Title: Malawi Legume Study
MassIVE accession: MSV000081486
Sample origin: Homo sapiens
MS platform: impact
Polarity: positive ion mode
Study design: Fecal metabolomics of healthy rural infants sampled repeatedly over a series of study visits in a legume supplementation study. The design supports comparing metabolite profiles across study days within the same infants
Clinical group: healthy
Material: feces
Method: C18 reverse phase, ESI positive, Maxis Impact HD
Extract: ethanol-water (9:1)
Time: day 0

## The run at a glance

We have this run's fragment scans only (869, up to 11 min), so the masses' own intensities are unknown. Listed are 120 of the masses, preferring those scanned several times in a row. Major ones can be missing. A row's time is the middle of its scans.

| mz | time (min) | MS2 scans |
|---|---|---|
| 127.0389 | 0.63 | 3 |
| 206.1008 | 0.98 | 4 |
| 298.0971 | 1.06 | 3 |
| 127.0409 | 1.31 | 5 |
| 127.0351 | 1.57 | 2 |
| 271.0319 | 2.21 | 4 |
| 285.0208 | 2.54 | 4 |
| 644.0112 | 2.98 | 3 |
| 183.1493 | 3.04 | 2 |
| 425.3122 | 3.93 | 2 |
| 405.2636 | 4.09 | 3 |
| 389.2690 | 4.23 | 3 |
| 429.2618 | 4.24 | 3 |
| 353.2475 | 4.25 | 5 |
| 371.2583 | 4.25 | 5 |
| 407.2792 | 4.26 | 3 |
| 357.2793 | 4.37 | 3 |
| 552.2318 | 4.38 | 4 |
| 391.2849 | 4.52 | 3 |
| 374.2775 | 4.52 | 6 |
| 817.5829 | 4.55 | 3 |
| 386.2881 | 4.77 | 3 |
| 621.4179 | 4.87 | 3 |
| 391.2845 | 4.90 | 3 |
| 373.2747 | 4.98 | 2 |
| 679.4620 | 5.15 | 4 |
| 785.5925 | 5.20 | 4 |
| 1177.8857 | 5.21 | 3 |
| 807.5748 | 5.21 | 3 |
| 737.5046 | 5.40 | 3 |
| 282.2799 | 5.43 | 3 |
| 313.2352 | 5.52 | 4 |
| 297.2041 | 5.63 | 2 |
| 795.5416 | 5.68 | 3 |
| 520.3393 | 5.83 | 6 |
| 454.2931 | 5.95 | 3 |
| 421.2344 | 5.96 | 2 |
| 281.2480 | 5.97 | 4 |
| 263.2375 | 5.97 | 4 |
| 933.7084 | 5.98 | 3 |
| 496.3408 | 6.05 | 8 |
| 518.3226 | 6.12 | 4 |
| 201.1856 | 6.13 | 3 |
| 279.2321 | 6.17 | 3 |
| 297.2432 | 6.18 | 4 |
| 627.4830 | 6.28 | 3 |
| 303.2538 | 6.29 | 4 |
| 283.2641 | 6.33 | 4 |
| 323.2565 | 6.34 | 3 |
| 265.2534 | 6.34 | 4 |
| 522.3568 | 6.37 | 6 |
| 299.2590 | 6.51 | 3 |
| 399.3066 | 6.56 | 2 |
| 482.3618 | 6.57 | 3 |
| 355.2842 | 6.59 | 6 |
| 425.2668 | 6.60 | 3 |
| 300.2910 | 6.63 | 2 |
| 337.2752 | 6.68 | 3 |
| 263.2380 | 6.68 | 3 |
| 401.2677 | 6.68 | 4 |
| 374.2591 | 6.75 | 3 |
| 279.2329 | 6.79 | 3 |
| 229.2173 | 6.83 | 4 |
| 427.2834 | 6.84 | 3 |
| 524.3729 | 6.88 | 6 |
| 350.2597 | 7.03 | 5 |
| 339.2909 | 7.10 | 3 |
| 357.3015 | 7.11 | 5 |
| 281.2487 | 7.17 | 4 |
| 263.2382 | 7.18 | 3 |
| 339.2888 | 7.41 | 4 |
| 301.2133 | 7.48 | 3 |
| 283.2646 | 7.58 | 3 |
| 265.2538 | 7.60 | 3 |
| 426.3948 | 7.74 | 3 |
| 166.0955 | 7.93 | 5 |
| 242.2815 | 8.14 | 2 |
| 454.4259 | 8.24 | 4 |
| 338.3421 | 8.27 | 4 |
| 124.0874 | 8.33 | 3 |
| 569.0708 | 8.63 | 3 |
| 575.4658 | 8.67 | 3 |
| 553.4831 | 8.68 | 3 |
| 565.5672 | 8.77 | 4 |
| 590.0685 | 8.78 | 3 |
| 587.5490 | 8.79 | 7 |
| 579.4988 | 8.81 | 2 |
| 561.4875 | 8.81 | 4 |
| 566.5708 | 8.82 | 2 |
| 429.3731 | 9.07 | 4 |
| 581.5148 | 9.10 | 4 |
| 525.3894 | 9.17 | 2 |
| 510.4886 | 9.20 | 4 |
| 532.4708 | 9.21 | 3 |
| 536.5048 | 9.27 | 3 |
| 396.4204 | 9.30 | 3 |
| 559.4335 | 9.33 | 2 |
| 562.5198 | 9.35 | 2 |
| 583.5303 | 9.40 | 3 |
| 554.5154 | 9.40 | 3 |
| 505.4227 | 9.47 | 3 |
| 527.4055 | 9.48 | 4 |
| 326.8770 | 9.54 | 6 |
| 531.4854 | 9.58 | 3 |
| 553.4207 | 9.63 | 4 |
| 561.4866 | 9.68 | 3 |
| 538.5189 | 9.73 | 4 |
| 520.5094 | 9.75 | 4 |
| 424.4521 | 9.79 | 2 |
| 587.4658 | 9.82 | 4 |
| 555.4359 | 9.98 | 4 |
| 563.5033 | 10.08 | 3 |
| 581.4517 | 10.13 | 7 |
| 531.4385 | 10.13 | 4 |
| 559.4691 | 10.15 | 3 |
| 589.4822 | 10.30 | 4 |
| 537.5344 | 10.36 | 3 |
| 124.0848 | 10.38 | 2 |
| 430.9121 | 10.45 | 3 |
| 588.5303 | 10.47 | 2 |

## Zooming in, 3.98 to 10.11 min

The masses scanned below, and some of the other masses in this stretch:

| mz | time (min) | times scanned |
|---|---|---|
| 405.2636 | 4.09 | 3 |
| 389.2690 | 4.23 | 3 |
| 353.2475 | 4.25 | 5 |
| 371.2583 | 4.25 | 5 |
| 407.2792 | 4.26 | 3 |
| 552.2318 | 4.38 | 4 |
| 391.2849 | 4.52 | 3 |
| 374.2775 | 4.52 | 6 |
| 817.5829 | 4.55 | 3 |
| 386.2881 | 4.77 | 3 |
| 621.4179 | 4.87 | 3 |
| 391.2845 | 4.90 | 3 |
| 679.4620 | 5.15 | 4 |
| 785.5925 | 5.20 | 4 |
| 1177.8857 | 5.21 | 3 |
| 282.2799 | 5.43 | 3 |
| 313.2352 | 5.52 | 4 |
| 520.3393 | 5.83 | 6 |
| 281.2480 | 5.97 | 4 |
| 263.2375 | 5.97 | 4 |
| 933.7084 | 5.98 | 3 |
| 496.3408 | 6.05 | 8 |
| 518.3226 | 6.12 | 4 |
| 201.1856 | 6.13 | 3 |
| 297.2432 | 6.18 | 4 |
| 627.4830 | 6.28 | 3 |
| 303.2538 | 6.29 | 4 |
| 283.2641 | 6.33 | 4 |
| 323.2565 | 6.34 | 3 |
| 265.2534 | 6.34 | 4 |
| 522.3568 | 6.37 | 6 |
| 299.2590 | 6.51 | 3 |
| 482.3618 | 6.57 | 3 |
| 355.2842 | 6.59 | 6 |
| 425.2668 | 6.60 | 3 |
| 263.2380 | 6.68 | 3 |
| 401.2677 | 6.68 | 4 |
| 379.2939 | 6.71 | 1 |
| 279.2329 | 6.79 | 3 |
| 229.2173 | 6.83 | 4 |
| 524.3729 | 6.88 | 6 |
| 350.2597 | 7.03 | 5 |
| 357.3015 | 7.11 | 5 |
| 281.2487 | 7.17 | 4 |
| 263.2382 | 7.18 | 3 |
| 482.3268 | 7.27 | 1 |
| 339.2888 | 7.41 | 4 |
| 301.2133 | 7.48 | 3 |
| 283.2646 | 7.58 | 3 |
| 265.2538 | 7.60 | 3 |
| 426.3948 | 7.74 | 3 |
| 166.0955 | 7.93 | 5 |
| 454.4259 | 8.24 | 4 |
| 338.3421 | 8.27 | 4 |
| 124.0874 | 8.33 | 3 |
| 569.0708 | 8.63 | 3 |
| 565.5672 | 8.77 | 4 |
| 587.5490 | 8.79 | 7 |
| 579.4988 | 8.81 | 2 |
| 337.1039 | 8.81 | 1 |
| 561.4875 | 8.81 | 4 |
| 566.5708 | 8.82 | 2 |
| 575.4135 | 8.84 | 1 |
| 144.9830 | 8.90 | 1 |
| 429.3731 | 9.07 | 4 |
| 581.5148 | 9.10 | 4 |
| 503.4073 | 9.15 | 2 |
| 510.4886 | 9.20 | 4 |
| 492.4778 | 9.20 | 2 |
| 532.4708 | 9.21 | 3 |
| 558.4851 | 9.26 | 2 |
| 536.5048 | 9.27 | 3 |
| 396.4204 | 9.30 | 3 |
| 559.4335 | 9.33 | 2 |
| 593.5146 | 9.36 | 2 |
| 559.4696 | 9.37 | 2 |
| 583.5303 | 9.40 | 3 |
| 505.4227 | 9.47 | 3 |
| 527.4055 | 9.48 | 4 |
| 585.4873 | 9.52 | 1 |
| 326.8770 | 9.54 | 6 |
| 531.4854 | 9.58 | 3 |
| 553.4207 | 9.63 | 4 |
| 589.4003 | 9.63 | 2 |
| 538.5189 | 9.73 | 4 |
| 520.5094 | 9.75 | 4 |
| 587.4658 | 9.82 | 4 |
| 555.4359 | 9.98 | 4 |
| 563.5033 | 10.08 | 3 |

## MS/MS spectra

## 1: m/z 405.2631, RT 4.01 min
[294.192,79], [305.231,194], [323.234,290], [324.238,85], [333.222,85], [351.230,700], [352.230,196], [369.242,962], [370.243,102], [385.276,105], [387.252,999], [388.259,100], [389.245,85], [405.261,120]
The ion is C24H37O5+.
Candidates for C24H36O5 [M+H]+, with the chance of each:
- 3alpha-Hydroxy-1,7-dioxo-5beta-cholan-24-oic Acid, CC(CCC(=O)O)C1CCC2C3C(=O)CC4CC(O)CC(=O)C4(C)C3CCC12C 0.10
- 2beta,3beta-Dihydroxy-6-oxo-5alpha-chol-7-en-24-oic acid, CC(CCC(=O)O)C1CCC2C3=CC(=O)C4CC(O)C(O)CC4(C)C3CCC21C 0.07
- 6,7-diketolithocholic acid, CC(CCC(=O)O)C1CCC2C3C(=O)C(=O)C4CC(O)CCC4(C)C3CCC12C 0.05
- 3a-7,12-diketo-cholanic-acid, CC(CCC(=O)O)C1CCC2C3C(=O)CC4CC(O)CCC4(C)C3CC(=O)C12C 0.04
- none of these 0.74
Peaks:
- 305.231 C16H33O5+ loss of C8H4
- 333.222 C24H29O+
- 369.242 C24H33O3+ loss of 2 H2O
- 387.252 C24H35O4+ loss of H2O
- 405.261 C24H37O5+ precursor

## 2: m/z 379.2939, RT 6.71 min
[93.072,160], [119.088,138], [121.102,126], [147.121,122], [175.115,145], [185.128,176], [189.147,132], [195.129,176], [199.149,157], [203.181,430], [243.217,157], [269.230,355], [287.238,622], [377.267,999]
Small ions: 121.102 C9H13+.

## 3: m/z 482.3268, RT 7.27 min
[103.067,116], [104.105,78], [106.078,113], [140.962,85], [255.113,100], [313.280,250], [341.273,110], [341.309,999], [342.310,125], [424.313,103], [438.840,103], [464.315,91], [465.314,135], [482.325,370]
Precursor loses C2H8NO4P to 341.309.

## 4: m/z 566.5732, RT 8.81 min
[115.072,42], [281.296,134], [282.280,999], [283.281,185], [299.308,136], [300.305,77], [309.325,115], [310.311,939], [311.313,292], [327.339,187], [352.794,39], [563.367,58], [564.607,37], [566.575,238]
Tentatively N-[2-(hexadecanoylamino)ethyl]octadecanamide, CCCCCCCCCCCCCCCCCC(=O)NCCNC(=O)CCCCCCCCCCCCCCC or a related isomer (C36H72N2O2, [M+H]+). The selected precursor is its M+1 isotope peak.

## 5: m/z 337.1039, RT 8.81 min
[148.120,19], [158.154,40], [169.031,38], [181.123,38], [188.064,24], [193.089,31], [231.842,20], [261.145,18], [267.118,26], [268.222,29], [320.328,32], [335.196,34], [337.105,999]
Tentative composition C18H18NaO5+. This scan alone may not settle the call.

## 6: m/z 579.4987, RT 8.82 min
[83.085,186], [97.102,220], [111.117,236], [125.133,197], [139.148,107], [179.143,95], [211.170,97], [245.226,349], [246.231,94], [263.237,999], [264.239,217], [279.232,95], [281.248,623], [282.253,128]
The ion is C36H67O5+. Likely class: Fatty Acyls.
Peaks:
- 83.085 C6H11+
- 97.102 C7H13+
- 111.117 C8H15+
- 125.133 C9H17+
- 139.148 C10H19+
- 179.143 C12H19O+
- 211.170 C13H23O2+
- 245.226 C18H29+
- 263.237 C18H31O+
- 279.232 C18H31O2+
- 281.248 C18H33O2+

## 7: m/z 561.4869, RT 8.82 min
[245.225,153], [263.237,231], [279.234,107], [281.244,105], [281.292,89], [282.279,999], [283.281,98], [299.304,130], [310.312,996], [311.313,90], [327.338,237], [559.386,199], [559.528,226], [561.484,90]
Tentative composition C36H65O4+. This scan alone may not settle the call. Some main peaks are unassigned, so the spectrum may be mixed.

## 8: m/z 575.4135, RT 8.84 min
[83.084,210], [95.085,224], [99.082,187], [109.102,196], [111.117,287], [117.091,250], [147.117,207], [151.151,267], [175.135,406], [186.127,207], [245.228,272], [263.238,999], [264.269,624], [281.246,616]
Small ions: 147.117 C11H15+, 111.117 C8H15+, 109.102 C8H13+, 95.085 C7H11+.

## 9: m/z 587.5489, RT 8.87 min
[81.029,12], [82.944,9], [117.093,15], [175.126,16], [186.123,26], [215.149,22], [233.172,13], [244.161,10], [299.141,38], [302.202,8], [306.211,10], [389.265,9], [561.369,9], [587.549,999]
The ion is C36H72N2NaO2+. This ion alone may not settle the call.

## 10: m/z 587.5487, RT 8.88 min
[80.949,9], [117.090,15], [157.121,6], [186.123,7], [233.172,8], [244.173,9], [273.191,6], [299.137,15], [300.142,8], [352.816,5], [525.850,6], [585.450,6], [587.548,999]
The ion is C36H72N2NaO2+. This ion alone may not settle the call.

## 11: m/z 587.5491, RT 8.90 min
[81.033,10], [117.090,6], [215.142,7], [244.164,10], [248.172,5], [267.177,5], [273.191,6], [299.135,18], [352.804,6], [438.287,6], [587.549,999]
Tentative composition C36H72N2NaO2+. This ion alone may not settle the call.

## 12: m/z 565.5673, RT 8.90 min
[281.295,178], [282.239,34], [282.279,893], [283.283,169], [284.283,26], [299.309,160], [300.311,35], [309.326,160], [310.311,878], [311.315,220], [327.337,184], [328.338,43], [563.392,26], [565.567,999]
Likely N-[2-(hexadecanoylamino)ethyl]octadecanamide, CCCCCCCCCCCCCCCCCC(=O)NCCNC(=O)CCCCCCCCCCCCCCC or a close isomer (C36H72N2O2, [M+H]+). Likely class: Fatty Acyls.
Peaks:
- 281.295 C18H37N2+
- 282.279 C18H36NO+
- 309.326 C20H41N2+
- 310.311 C20H40NO+
- 327.337 C20H43N2O+
- 565.567 C36H73N2O2+ precursor

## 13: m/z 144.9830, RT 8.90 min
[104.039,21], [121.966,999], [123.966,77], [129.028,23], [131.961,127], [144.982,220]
Reads as inorganic or metal-containing ion.

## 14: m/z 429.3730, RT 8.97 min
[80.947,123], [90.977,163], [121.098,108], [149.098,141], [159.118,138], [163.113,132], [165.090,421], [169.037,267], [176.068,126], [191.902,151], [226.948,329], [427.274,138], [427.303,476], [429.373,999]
The ion is C29H49O2+. This scan alone may not settle the call. Some main peaks are unassigned, so the spectrum may be mixed.

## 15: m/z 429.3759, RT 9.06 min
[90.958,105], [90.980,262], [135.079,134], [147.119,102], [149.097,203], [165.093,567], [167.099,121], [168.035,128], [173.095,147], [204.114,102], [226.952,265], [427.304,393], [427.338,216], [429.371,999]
The ion is C29H49O2+. This scan alone may not settle the call. Some main peaks are unassigned, so the spectrum may be mixed.

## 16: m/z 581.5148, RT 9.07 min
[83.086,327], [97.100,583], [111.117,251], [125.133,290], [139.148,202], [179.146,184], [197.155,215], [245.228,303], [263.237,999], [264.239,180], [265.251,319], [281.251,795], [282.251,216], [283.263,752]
C36H69O5+; most likely C36H68O5 as [M+H]+. No structure assigned. This scan alone may not settle the call.
Candidates for C36H68O5 [M+H]+, with the chance of each:
- 12-[(Z,12R)-12-hydroxyoctadec-9-enoyl]oxyoctadecanoic acid, CCCCCCC(O)CC=CCCCCCCCC(=O)OC(CCCCCC)CCCCCCCCCCC(=O)O 0.10
- 10-[(E)-17-carboxyheptadec-6-en-9-yl]oxyoctadecanoic acid, CCCCCC=CCC(CCCCCCCCC(=O)O)OC(CCCCCCCC)CCCCCCCCC(=O)O 0.03
- none of these 0.87
Peaks:
- 83.086 C6H11+
- 97.100 C7H13+
- 111.117 C8H15+
- 125.133 C9H17+
- 139.148 C10H19+
- 197.155 C12H21O2+
- 245.228 C18H29+
- 263.237 C18H31O+
- 283.263 C18H35O2+

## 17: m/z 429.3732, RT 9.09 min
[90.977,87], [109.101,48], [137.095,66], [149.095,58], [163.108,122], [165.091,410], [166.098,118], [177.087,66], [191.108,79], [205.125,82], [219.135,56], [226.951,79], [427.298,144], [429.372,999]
The ion is C29H49O2+.

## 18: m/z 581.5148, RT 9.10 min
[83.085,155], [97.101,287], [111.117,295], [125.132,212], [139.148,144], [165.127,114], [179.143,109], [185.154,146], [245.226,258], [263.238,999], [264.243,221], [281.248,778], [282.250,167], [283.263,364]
C36H69O5+; most likely C36H68O5 as [M+H]+. No structure assigned.
Candidates for C36H68O5 [M+H]+, with the chance of each:
- 12-[(Z,12R)-12-hydroxyoctadec-9-enoyl]oxyoctadecanoic acid, CCCCCCC(O)CC=CCCCCCCCC(=O)OC(CCCCCC)CCCCCCCCCCC(=O)O 0.13
- 10-[(E)-17-carboxyheptadec-6-en-9-yl]oxyoctadecanoic acid, CCCCCC=CCC(CCCCCCCCC(=O)O)OC(CCCCCCCC)CCCCCCCCC(=O)O 0.04
- none of these 0.83
Peaks:
- 83.085 C6H11+
- 97.101 C7H13+
- 111.117 C8H15+
- 125.132 C9H17+
- 139.148 C10H19+
- 165.127 C11H17O+
- 179.143 C12H19O+
- 185.154 C11H21O2+
- 245.226 C18H29+
- 263.238 C18H31O+
- 281.248 C18H33O2+
- 283.263 C18H35O2+

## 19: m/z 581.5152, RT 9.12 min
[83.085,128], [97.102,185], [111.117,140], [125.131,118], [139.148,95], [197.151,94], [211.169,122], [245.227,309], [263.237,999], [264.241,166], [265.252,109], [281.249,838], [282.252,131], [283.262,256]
Tentatively 12-[(Z,12R)-12-hydroxyoctadec-9-enoyl]oxyoctadecanoic acid, CCCCCCC(O)CC=CCCCCCCCC(=O)OC(CCCCCC)CCCCCCCCCCC(=O)O or a related isomer (C36H68O5, [M+H]+).
Candidates for C36H68O5 [M+H]+, with the chance of each:
- 12-[(Z,12R)-12-hydroxyoctadec-9-enoyl]oxyoctadecanoic acid, CCCCCCC(O)CC=CCCCCCCCC(=O)OC(CCCCCC)CCCCCCCCCCC(=O)O 0.24
- none of these 0.76
Peaks:
- 97.102 C7H13+
- 111.117 C8H15+
- 139.148 C10H19+
- 211.169 C13H23O2+
- 245.227 C18H29+
- 263.237 C18H31O+
- 281.249 C18H33O2+
- 283.262 C18H35O2+

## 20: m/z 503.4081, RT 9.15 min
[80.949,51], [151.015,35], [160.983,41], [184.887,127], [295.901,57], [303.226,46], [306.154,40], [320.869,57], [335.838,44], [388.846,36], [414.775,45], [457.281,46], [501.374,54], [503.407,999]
The ion is C30H56NaO4+. This ion alone may not settle the call.

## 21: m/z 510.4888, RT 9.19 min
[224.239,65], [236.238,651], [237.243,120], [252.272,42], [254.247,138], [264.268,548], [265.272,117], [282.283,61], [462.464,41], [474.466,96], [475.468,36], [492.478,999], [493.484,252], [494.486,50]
A weak lead: Cer 32:1;O2, C32H63NO3, [M+H]+.
Peaks:
- 236.238 C16H30N+
- 264.268 C18H34N+
- 474.466 C32H60NO+ loss of 2 H2O
- 492.478 C32H62NO2+ loss of H2O

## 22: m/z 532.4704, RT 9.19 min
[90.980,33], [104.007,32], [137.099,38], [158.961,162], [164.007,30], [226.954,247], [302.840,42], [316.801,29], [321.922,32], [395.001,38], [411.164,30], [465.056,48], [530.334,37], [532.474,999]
Comes out with scan 21, and the two masses fit one molecule, C32H63NO3, as [M+H]+ there and [M+Na]+ here. So this ion is probably C32H63NNaO3+.

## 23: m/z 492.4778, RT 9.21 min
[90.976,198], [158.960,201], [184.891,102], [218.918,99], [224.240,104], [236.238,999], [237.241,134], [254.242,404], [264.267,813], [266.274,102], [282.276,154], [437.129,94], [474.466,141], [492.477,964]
Appears at about the same time as scan 21, and the two masses fit one molecule, C32H63NO3, as [M+H]+ there and [M+H-H2O]+ here. Likely the lipid Cer 32:1;O2 (C32H63NO3, [M+H-H2O]+).

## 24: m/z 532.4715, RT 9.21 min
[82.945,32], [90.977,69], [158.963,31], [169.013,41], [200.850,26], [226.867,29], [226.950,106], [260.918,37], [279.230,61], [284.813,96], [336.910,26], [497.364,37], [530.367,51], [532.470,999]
Appears at about the same time as scan 21, and the two masses fit one molecule, C32H63NO3, as [M+H]+ there and [M+Na]+ here. That would make the ion C32H63NNaO3+.

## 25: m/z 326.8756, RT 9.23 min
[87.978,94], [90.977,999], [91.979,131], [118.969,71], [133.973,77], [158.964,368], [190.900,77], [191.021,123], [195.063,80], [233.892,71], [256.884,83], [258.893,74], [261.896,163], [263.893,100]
Reads as inorganic or metal-containing ion.

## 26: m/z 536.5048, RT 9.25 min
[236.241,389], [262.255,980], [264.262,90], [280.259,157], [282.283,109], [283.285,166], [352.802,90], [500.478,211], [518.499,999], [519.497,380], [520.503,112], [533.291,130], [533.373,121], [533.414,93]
The ion is C34H66NO3+.

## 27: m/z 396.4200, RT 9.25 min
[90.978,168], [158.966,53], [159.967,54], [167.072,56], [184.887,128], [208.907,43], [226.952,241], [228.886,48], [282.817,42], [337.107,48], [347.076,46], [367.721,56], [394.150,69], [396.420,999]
Tentative composition C26H54NO+. This scan alone may not settle the call.

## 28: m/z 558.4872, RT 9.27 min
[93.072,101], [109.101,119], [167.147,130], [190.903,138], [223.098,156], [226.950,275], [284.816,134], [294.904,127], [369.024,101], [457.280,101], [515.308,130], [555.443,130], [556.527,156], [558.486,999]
The ion is C34H65NNaO3+. This ion alone may not settle the call. Some main peaks are unassigned, so the spectrum may be mixed.

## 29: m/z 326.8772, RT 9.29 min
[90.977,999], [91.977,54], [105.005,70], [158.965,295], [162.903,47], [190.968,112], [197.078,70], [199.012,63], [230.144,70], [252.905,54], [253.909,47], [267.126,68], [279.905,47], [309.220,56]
Likely salt cluster ion: C2H4O4Cl2F3Na3K+.

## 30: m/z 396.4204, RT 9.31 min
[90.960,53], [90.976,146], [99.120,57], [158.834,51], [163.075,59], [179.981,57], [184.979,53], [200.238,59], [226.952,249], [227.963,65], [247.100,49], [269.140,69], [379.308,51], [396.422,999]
Tentative composition C26H54NO+. This scan alone may not settle the call.

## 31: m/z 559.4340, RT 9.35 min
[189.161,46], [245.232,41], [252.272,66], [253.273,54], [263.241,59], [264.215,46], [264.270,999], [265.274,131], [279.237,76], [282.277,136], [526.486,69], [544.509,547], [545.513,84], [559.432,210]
Tentative composition C35H59O5+. This scan alone may not settle the call. Some main peaks are unassigned, so the spectrum may be mixed.

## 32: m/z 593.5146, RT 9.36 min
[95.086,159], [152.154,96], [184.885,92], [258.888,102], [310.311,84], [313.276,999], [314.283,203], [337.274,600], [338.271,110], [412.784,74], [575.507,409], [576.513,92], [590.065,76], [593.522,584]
Precursor loses H2O to 575.507. Candidate ion formulas, none certain: C37H69O5+, score 0.94. The first would be C37H68O5 as [M+H]+. Assuming C37H69O5+: assigned product ions: 575.507 C37H67O4+, 337.274 C21H37O3+, 313.276 C19H37O3+, 95.086 C7H11+.

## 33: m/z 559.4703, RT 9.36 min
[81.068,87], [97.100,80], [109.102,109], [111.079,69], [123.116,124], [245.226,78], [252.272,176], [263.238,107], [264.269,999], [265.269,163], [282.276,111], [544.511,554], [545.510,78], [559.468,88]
The ion is C34H64NaO4+. This ion alone may not settle the call. Some main peaks are unassigned, so the spectrum may be mixed.

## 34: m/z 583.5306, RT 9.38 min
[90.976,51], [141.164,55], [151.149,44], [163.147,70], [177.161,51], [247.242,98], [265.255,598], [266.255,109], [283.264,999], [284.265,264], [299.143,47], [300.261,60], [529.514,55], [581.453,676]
The ion is C36H71O5+. This scan alone may not settle the call.

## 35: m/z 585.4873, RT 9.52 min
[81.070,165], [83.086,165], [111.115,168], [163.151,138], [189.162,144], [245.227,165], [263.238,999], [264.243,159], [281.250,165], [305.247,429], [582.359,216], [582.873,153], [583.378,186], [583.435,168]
The ion is C38H65O4+.
Peaks:
- 81.070 C6H9+
- 83.086 C6H11+
- 245.227 C18H29+
- 263.238 C18H31O+
- 281.250 C18H33O2+
- 305.247 C20H33O2+

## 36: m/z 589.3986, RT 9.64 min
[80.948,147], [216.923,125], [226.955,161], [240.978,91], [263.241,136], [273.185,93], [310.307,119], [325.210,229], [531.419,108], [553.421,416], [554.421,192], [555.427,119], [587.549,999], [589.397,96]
Precursor loses HCl to 553.421.

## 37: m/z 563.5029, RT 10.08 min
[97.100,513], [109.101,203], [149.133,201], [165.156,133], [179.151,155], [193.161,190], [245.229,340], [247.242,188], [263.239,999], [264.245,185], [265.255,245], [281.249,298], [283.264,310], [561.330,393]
The ion is C36H67O4+.
Peaks:
- 97.100 C7H13+
- 109.101 C8H13+
- 149.133 C11H17+
- 247.242 C18H31+
- 263.239 C18H31O+
- 281.249 C18H33O2+
- 283.264 C18H35O2+

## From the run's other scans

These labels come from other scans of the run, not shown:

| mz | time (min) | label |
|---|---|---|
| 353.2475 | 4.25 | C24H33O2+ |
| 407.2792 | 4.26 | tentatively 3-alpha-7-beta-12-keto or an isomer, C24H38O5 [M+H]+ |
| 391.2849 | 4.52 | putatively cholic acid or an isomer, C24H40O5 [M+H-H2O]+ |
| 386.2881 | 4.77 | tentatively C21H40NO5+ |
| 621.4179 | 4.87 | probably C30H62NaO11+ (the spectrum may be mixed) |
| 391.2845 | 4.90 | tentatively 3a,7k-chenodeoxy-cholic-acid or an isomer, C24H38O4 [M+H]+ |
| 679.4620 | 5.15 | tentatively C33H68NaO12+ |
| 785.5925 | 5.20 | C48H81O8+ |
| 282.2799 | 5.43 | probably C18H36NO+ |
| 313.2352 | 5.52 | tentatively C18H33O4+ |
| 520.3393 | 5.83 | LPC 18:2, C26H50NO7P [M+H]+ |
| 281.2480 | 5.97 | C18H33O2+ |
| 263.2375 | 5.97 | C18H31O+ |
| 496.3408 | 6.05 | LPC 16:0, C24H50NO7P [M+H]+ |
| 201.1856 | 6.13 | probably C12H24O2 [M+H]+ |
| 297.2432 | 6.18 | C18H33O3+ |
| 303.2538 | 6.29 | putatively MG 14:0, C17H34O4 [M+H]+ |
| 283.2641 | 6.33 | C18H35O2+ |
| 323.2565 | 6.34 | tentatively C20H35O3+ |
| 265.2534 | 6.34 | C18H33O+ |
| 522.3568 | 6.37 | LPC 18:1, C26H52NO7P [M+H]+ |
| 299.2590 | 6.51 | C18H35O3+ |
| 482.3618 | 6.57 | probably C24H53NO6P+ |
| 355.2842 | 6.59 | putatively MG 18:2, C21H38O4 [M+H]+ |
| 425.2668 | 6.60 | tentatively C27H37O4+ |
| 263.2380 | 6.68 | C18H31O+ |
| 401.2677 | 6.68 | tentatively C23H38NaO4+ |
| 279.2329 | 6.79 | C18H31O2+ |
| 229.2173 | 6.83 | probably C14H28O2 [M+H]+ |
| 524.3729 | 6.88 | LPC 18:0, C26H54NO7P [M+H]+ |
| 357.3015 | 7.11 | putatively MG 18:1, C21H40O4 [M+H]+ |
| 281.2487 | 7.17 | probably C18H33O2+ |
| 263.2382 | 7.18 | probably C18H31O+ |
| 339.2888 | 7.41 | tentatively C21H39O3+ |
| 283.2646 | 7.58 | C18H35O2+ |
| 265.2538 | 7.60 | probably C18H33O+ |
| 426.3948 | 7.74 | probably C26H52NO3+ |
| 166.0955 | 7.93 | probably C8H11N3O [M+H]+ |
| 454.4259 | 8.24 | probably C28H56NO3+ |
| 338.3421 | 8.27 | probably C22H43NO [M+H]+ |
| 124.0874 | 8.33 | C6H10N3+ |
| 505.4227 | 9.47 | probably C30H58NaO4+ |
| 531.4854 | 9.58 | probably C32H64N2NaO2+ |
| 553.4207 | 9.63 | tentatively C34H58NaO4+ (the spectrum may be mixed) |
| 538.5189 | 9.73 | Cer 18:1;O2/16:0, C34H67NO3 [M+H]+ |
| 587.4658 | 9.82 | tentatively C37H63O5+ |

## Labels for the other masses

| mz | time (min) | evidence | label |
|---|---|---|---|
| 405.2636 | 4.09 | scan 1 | C24H37O5+ |
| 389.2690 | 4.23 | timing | probably [M+H-H2O]+ of the molecule that gives 407.2792 (tentatively 3-alpha-7-beta-12-keto or an isomer) |
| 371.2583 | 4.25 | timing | probably [M+H-2H2O]+ of the molecule that gives 407.2792 (tentatively 3-alpha-7-beta-12-keto or an isomer) |
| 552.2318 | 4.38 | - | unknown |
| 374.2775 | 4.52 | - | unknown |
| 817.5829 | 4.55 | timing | probably [2M+H]+ of the molecule that gives 391.2849 (putatively cholic acid or an isomer) |
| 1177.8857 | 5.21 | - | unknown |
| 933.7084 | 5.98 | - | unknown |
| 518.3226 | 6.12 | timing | probably [M+Na]+ of the molecule that gives 496.3408 (LPC 16:0) |
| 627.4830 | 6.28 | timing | probably [2M+Na]+ of the molecule that gives 303.2538 (putatively MG 14:0) |
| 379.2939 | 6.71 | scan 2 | unknown |
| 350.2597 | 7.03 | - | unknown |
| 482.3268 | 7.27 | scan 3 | unknown |
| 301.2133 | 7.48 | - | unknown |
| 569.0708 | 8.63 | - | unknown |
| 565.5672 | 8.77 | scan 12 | likely N-[2-(hexadecanoylamino)ethyl]octadecanamide or an isomer, C36H72N2O2 [M+H]+, usually a lab contaminant |
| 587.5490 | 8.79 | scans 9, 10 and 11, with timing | probably [M+Na]+ of the molecule that gives 565.5672 (likely N-[2-(hexadecanoylamino)ethyl]octadecanamide or an isomer), usually a lab contaminant |
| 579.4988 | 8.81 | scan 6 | C36H67O5+ |
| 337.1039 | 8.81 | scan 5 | tentatively C18H18NaO5+ |
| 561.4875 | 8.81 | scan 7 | tentatively C36H65O4+ (the spectrum may be mixed) |
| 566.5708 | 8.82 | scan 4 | perhaps an isotope peak of C36H73N2O2+ |
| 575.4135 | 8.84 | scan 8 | unknown |
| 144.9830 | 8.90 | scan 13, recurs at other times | probably an inorganic or metal-containing ion (perhaps background, or a peak's tail) |
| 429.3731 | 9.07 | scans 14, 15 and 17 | probably C29H49O2+ (the spectrum may be mixed) |
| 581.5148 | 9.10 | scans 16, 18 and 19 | tentatively 12-[(Z,12R)-12-hydroxyoctadec-9-enoyl]oxyoctadecanoic acid or an isomer, C36H68O5 [M+H]+ |
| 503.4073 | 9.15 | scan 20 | probably C30H56NaO4+ |
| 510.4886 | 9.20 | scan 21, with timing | probably [M+H]+ of the molecule that gives 492.4778 (likely Cer 32:1;O2) |
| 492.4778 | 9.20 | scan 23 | likely Cer 32:1;O2, C32H63NO3 [M+H-H2O]+ |
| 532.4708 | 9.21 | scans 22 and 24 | probably C32H63NNaO3+ |
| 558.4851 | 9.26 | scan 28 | probably C34H65NNaO3+ (the spectrum may be mixed) |
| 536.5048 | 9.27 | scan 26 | probably C34H66NO3+ |
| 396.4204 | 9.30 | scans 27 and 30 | tentatively C26H54NO+ |
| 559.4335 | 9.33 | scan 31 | tentatively C35H59O5+ (the spectrum may be mixed) |
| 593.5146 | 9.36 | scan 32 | unknown |
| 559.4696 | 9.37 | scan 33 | probably C34H64NaO4+ (the spectrum may be mixed) |
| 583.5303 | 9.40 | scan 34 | probably C36H71O5+ |
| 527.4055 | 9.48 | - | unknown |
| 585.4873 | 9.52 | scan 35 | C38H65O4+ |
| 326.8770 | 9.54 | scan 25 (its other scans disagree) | probably an inorganic or metal-containing ion |
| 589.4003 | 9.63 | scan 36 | unknown |
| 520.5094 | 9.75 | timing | probably [M+H-H2O]+ of the molecule that gives 538.5189 (Cer 18:1;O2/16:0) |
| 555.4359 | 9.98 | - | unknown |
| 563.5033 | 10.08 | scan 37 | C36H67O4+ |

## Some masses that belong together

- At 4.26 min, 3 masses probably come from one molecule, tentatively 3-alpha-7-beta-12-keto or an isomer (C24H38O5): 407.2792 [M+H]+, 389.2690 [M+H-H2O]+ and 371.2583 [M+H-2H2O]+.
- At 4.52 min, 2 masses probably come from one molecule, putatively cholic acid or an isomer (C24H40O5): 391.2849 [M+H-H2O]+ and 817.5829 [2M+H]+.
- At 6.05 min, 2 masses probably come from one molecule, LPC 16:0 (C24H50NO7P): 496.3408 [M+H]+ and 518.3226 [M+Na]+.
- At 6.29 min, 2 masses probably come from one molecule, putatively MG 14:0 (C17H34O4): 303.2538 [M+H]+ and 627.4830 [2M+Na]+.
- At 8.77 min, 2 masses probably come from one molecule, likely N-[2-(hexadecanoylamino)ethyl]octadecanamide or an isomer (C36H72N2O2), usually a lab contaminant: 565.5672 [M+H]+ and 587.5490 [M+Na]+.
- At 9.20 min, 2 masses probably come from one molecule, likely Cer 32:1;O2 (C32H63NO3): 492.4778 [M+H-H2O]+ and 510.4886 [M+H]+.
- At 9.73 min, 2 masses probably come from one molecule, Cer 18:1;O2/16:0 (C34H67NO3): 538.5189 [M+H]+ and 520.5094 [M+H-H2O]+.